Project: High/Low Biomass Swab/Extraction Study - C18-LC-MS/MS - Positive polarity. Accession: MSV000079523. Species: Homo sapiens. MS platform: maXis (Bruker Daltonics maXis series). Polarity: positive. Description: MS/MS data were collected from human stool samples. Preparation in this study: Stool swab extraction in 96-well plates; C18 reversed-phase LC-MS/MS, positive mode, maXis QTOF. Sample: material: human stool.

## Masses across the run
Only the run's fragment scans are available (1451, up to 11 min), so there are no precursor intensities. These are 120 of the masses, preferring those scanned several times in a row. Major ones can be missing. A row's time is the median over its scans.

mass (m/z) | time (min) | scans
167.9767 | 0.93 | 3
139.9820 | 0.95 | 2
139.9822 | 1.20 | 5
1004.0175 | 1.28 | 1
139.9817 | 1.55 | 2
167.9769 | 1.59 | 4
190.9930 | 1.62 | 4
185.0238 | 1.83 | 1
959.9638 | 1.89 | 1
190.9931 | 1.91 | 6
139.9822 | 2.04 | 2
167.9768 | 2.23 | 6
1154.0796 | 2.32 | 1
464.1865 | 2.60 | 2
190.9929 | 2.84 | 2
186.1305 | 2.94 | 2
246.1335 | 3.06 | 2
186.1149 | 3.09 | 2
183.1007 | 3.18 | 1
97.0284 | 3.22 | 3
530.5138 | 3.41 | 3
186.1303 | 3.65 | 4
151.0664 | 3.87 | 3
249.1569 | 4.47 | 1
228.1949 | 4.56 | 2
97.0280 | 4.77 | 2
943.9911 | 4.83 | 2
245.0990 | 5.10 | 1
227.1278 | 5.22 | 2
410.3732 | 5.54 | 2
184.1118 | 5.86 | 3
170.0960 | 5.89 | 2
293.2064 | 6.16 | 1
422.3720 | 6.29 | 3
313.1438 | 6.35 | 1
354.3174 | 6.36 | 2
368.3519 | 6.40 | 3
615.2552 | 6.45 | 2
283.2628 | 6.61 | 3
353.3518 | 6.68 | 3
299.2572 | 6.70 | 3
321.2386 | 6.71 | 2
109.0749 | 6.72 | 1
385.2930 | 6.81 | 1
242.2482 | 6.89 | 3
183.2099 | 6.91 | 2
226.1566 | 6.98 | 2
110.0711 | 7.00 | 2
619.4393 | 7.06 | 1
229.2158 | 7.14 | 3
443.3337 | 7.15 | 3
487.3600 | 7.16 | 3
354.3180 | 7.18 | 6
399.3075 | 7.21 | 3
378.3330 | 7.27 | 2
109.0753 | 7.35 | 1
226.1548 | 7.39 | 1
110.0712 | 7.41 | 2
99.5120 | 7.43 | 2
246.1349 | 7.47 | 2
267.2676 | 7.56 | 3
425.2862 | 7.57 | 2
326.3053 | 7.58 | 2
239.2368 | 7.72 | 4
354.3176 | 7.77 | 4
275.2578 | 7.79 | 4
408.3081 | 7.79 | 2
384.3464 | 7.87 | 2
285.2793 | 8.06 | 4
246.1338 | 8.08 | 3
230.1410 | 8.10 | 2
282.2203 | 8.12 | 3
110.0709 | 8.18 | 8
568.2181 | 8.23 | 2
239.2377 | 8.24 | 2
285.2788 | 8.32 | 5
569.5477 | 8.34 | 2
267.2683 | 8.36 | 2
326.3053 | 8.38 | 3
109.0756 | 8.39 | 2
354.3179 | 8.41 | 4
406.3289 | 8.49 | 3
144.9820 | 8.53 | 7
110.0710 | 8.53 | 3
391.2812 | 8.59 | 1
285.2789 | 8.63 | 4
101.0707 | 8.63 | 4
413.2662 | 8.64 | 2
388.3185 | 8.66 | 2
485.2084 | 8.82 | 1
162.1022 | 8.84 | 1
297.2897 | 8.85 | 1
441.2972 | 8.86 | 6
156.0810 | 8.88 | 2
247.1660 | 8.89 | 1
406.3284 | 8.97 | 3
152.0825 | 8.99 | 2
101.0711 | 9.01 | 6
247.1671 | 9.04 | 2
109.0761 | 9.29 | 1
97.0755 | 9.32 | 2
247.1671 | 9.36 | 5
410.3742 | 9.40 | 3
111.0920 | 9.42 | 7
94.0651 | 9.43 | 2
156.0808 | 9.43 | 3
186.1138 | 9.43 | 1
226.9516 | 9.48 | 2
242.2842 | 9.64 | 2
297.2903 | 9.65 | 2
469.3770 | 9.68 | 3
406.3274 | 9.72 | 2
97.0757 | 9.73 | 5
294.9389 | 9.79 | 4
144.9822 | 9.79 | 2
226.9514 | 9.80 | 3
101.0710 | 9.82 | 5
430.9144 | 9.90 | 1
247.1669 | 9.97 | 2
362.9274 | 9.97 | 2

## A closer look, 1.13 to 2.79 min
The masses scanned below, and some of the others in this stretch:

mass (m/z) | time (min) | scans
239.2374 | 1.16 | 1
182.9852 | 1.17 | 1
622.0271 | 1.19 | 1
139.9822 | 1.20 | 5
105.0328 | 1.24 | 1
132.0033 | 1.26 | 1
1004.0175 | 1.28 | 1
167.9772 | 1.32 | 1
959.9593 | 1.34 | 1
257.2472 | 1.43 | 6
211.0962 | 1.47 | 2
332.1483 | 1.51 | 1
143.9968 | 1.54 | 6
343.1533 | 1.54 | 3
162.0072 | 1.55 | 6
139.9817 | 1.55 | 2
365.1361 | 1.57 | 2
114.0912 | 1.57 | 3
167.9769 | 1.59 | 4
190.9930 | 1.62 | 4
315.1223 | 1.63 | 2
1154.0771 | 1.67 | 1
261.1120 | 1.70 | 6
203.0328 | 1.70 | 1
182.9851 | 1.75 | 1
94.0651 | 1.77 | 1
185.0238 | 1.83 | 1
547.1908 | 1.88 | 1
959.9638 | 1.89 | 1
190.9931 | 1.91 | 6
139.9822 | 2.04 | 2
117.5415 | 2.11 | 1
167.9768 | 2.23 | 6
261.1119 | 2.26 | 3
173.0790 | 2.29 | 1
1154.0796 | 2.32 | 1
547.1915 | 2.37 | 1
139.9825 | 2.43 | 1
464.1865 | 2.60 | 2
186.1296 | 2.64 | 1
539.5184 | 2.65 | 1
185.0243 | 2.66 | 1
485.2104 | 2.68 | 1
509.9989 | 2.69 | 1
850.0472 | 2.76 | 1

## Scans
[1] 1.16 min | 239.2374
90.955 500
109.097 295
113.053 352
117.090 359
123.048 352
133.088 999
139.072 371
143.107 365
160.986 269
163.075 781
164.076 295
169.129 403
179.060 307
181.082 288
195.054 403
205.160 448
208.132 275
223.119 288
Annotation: Tentative composition C16H31O+. This ion alone may not settle the call. Much of the strong signal is not assigned to this ion.

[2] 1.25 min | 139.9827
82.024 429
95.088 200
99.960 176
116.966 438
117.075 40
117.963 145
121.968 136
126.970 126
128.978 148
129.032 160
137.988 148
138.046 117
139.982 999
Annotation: Likely inorganic or metal-containing ion. A better scan would help confirm this.

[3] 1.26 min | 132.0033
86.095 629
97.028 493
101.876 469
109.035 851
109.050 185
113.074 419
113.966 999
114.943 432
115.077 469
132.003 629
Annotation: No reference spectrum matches. No formula scored well.

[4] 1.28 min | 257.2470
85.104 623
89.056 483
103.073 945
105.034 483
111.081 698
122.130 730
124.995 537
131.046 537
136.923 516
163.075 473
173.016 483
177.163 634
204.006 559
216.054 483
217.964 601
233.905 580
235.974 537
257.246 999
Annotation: Tentative composition C16H33O2+. A better scan would help confirm this. Much of the strong signal is not assigned to this ion.

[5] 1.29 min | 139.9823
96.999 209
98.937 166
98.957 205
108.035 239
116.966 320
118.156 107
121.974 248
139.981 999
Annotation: Likely inorganic or metal-containing ion. A better scan would help confirm this.

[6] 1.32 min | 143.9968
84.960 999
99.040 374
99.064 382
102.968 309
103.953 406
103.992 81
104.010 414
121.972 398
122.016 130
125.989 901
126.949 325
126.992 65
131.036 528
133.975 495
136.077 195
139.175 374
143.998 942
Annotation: Likely inorganic or metal-containing ion. A better scan would help confirm this.

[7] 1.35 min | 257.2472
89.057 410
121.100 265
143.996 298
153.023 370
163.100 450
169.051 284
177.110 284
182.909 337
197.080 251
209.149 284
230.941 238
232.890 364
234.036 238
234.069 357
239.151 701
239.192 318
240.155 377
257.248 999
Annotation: Tentative composition C16H33O2+. A better scan would help confirm this. Much of the strong signal is not assigned to this ion.

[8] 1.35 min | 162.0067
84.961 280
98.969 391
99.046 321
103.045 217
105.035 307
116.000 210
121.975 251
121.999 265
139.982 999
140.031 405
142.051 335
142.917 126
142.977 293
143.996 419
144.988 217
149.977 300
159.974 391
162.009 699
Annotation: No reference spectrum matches. No formula scored well. Mass differences fit H2O to 143.996, CH2O2 to 116.000.

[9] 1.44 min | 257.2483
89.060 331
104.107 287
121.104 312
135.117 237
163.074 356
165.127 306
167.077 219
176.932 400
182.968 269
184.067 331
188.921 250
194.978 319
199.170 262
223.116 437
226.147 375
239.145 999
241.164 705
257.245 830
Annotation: Tentative composition C16H33O2+. Much of the strong signal is not assigned to this ion.

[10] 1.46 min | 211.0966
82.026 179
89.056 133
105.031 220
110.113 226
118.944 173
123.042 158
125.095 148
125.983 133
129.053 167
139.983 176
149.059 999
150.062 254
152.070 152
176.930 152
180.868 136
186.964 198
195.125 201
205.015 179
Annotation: Tentative composition C11H15O4+. Much of the strong signal is not assigned to this ion.

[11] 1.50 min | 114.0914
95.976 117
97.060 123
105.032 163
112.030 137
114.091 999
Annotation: Tentative composition C6H12NO+.

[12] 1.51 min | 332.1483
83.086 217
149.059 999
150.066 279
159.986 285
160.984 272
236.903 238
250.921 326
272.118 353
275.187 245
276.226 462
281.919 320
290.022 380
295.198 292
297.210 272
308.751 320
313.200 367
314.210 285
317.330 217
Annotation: Composition C18H22NO5+; not identified further. A better scan would help confirm this. Much of the strong signal is not assigned to this ion.

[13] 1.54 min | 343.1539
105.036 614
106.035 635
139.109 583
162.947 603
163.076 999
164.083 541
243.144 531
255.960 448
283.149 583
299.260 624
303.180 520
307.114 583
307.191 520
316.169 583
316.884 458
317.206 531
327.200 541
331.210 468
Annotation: Tentative composition C20H23O5+. Much of the strong signal is not assigned to this ion.

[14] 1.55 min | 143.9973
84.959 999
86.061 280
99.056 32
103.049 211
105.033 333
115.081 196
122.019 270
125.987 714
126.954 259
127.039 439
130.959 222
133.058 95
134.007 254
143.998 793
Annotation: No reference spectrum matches. No formula scored well. Mass differences fit H2O to 125.987.

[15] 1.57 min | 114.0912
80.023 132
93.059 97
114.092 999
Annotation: Tentative composition C6H12NO+. A better scan would help confirm this.

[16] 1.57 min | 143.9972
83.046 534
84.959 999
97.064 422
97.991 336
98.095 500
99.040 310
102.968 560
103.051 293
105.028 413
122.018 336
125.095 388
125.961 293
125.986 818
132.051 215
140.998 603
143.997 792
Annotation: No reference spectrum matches. No formula scored well. Mass differences fit H2O to 125.986, CH2O2 to 97.991.

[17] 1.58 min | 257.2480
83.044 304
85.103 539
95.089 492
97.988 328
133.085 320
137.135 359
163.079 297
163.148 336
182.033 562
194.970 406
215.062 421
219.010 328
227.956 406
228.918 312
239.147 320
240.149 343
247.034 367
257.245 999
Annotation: Tentative composition C16H33O2+. A better scan would help confirm this. Much of the strong signal is not assigned to this ion.

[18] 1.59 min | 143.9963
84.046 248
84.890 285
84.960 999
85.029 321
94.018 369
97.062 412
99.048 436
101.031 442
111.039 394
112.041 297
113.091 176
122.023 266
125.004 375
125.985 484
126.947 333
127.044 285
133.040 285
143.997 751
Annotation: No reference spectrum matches. No formula scored well. Mass differences fit H2O to 125.985.

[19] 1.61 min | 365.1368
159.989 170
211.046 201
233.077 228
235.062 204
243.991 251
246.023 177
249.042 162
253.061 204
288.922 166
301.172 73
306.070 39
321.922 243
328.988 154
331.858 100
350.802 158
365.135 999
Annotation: Tentative composition C20H22NaO5+. This ion alone may not settle the call.

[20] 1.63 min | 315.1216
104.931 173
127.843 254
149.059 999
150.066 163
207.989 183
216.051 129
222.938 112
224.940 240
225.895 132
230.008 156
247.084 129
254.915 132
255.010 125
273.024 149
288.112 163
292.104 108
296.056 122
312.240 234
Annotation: Tentative composition C18H19O5+. A better scan would help confirm this. Much of the strong signal is not assigned to this ion.

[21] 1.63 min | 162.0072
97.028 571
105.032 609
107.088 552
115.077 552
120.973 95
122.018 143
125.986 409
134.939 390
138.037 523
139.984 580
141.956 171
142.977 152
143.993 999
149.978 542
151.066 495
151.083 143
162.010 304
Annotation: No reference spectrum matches. No formula scored well. Mass differences fit 2 H2O to 125.986.

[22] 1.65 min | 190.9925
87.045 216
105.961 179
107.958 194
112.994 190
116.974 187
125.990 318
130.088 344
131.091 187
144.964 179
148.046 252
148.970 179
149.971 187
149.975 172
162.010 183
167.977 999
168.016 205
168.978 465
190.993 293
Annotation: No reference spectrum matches. No formula scored well.

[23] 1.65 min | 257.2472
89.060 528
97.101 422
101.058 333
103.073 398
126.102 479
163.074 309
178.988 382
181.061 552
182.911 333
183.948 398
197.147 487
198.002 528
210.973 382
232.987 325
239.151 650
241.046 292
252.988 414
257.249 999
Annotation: Tentative composition C16H33O2+. A better scan would help confirm this. Much of the strong signal is not assigned to this ion.

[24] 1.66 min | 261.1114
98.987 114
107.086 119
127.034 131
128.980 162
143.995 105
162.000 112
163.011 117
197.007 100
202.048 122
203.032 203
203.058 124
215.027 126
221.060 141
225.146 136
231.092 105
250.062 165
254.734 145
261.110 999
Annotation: Tentative composition C13H18NaO4+. This ion alone may not settle the call. Much of the strong signal is not assigned to this ion.

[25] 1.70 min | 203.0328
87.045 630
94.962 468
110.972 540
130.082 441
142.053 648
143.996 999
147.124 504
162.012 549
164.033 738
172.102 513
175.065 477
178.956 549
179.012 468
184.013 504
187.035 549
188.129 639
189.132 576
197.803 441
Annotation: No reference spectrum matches. No formula scored well.

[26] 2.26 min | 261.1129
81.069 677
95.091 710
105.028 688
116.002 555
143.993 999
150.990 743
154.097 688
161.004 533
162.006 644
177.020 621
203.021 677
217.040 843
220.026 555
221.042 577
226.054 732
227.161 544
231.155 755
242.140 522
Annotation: Tentative composition C13H18NaO4+. This ion alone may not settle the call. Much of the strong signal is not assigned to this ion.

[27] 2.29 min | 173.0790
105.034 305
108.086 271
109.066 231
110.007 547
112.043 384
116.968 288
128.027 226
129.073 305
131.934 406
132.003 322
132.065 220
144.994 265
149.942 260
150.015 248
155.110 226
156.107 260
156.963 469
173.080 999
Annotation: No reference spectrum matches. No formula scored well. Low-mass fragments fit 132.065 C5H10NO3+.

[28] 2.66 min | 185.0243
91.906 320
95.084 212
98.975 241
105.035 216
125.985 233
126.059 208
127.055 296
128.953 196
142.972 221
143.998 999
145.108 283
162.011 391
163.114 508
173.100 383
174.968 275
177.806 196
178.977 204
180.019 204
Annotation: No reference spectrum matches. No formula scored well.

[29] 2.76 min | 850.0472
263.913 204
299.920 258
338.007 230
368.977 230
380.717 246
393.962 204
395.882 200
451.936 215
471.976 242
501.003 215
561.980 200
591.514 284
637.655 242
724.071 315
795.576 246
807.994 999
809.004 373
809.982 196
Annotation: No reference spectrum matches. No formula scored well. Mass differences fit C3H6 to 807.994.

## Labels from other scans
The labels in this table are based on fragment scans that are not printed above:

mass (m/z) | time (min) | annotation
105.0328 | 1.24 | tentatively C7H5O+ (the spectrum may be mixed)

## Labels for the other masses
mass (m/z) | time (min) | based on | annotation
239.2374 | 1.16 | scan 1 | tentatively C16H31O+ (the spectrum may be mixed)
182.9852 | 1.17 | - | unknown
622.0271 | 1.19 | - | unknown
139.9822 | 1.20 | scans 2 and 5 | probably an inorganic or metal-containing ion
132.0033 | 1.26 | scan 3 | unknown
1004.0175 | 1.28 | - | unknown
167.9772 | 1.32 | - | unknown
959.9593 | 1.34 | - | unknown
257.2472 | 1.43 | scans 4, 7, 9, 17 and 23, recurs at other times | tentatively C16H33O2+ (the spectrum may be mixed) (perhaps background, or a peak's tail)
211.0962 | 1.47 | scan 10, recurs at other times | tentatively C11H15O4+ (the spectrum may be mixed) (perhaps background, or a peak's tail)
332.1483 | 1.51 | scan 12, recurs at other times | probably C18H22NO5+ (the spectrum may be mixed) (perhaps background, or a peak's tail)
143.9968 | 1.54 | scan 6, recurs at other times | probably an inorganic or metal-containing ion (perhaps background, or a peak's tail)
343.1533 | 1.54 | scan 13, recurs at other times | tentatively C20H23O5+ (the spectrum may be mixed) (perhaps background, or a peak's tail)
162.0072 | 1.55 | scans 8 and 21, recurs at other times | unknown (perhaps background, or a peak's tail)
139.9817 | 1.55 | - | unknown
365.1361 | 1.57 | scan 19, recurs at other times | tentatively C20H22NaO5+ (perhaps background, or a peak's tail)
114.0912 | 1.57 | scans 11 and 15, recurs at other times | tentatively C6H12NO+ (perhaps background, or a peak's tail)
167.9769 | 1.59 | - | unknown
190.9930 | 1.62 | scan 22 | unknown
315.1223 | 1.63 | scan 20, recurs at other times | tentatively C18H19O5+ (the spectrum may be mixed) (perhaps background, or a peak's tail)
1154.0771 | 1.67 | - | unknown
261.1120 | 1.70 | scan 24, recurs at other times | tentatively C13H18NaO4+ (the spectrum may be mixed) (perhaps background, or a peak's tail)
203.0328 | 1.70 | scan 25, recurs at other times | unknown (perhaps background, or a peak's tail)
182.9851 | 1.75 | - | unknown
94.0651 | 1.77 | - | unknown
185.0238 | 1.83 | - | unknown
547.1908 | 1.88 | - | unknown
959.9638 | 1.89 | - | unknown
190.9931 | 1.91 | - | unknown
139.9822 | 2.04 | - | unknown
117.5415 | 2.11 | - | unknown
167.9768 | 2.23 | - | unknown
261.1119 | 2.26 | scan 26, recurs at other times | tentatively C13H18NaO4+ (the spectrum may be mixed) (perhaps background, or a peak's tail)
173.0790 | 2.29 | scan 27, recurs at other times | unknown (perhaps background, or a peak's tail)
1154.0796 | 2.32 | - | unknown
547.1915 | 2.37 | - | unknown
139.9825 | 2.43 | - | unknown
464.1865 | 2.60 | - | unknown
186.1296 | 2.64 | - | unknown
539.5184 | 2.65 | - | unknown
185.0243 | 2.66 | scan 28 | unknown
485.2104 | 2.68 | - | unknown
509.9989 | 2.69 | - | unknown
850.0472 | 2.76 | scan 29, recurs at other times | unknown (perhaps background, or a peak's tail)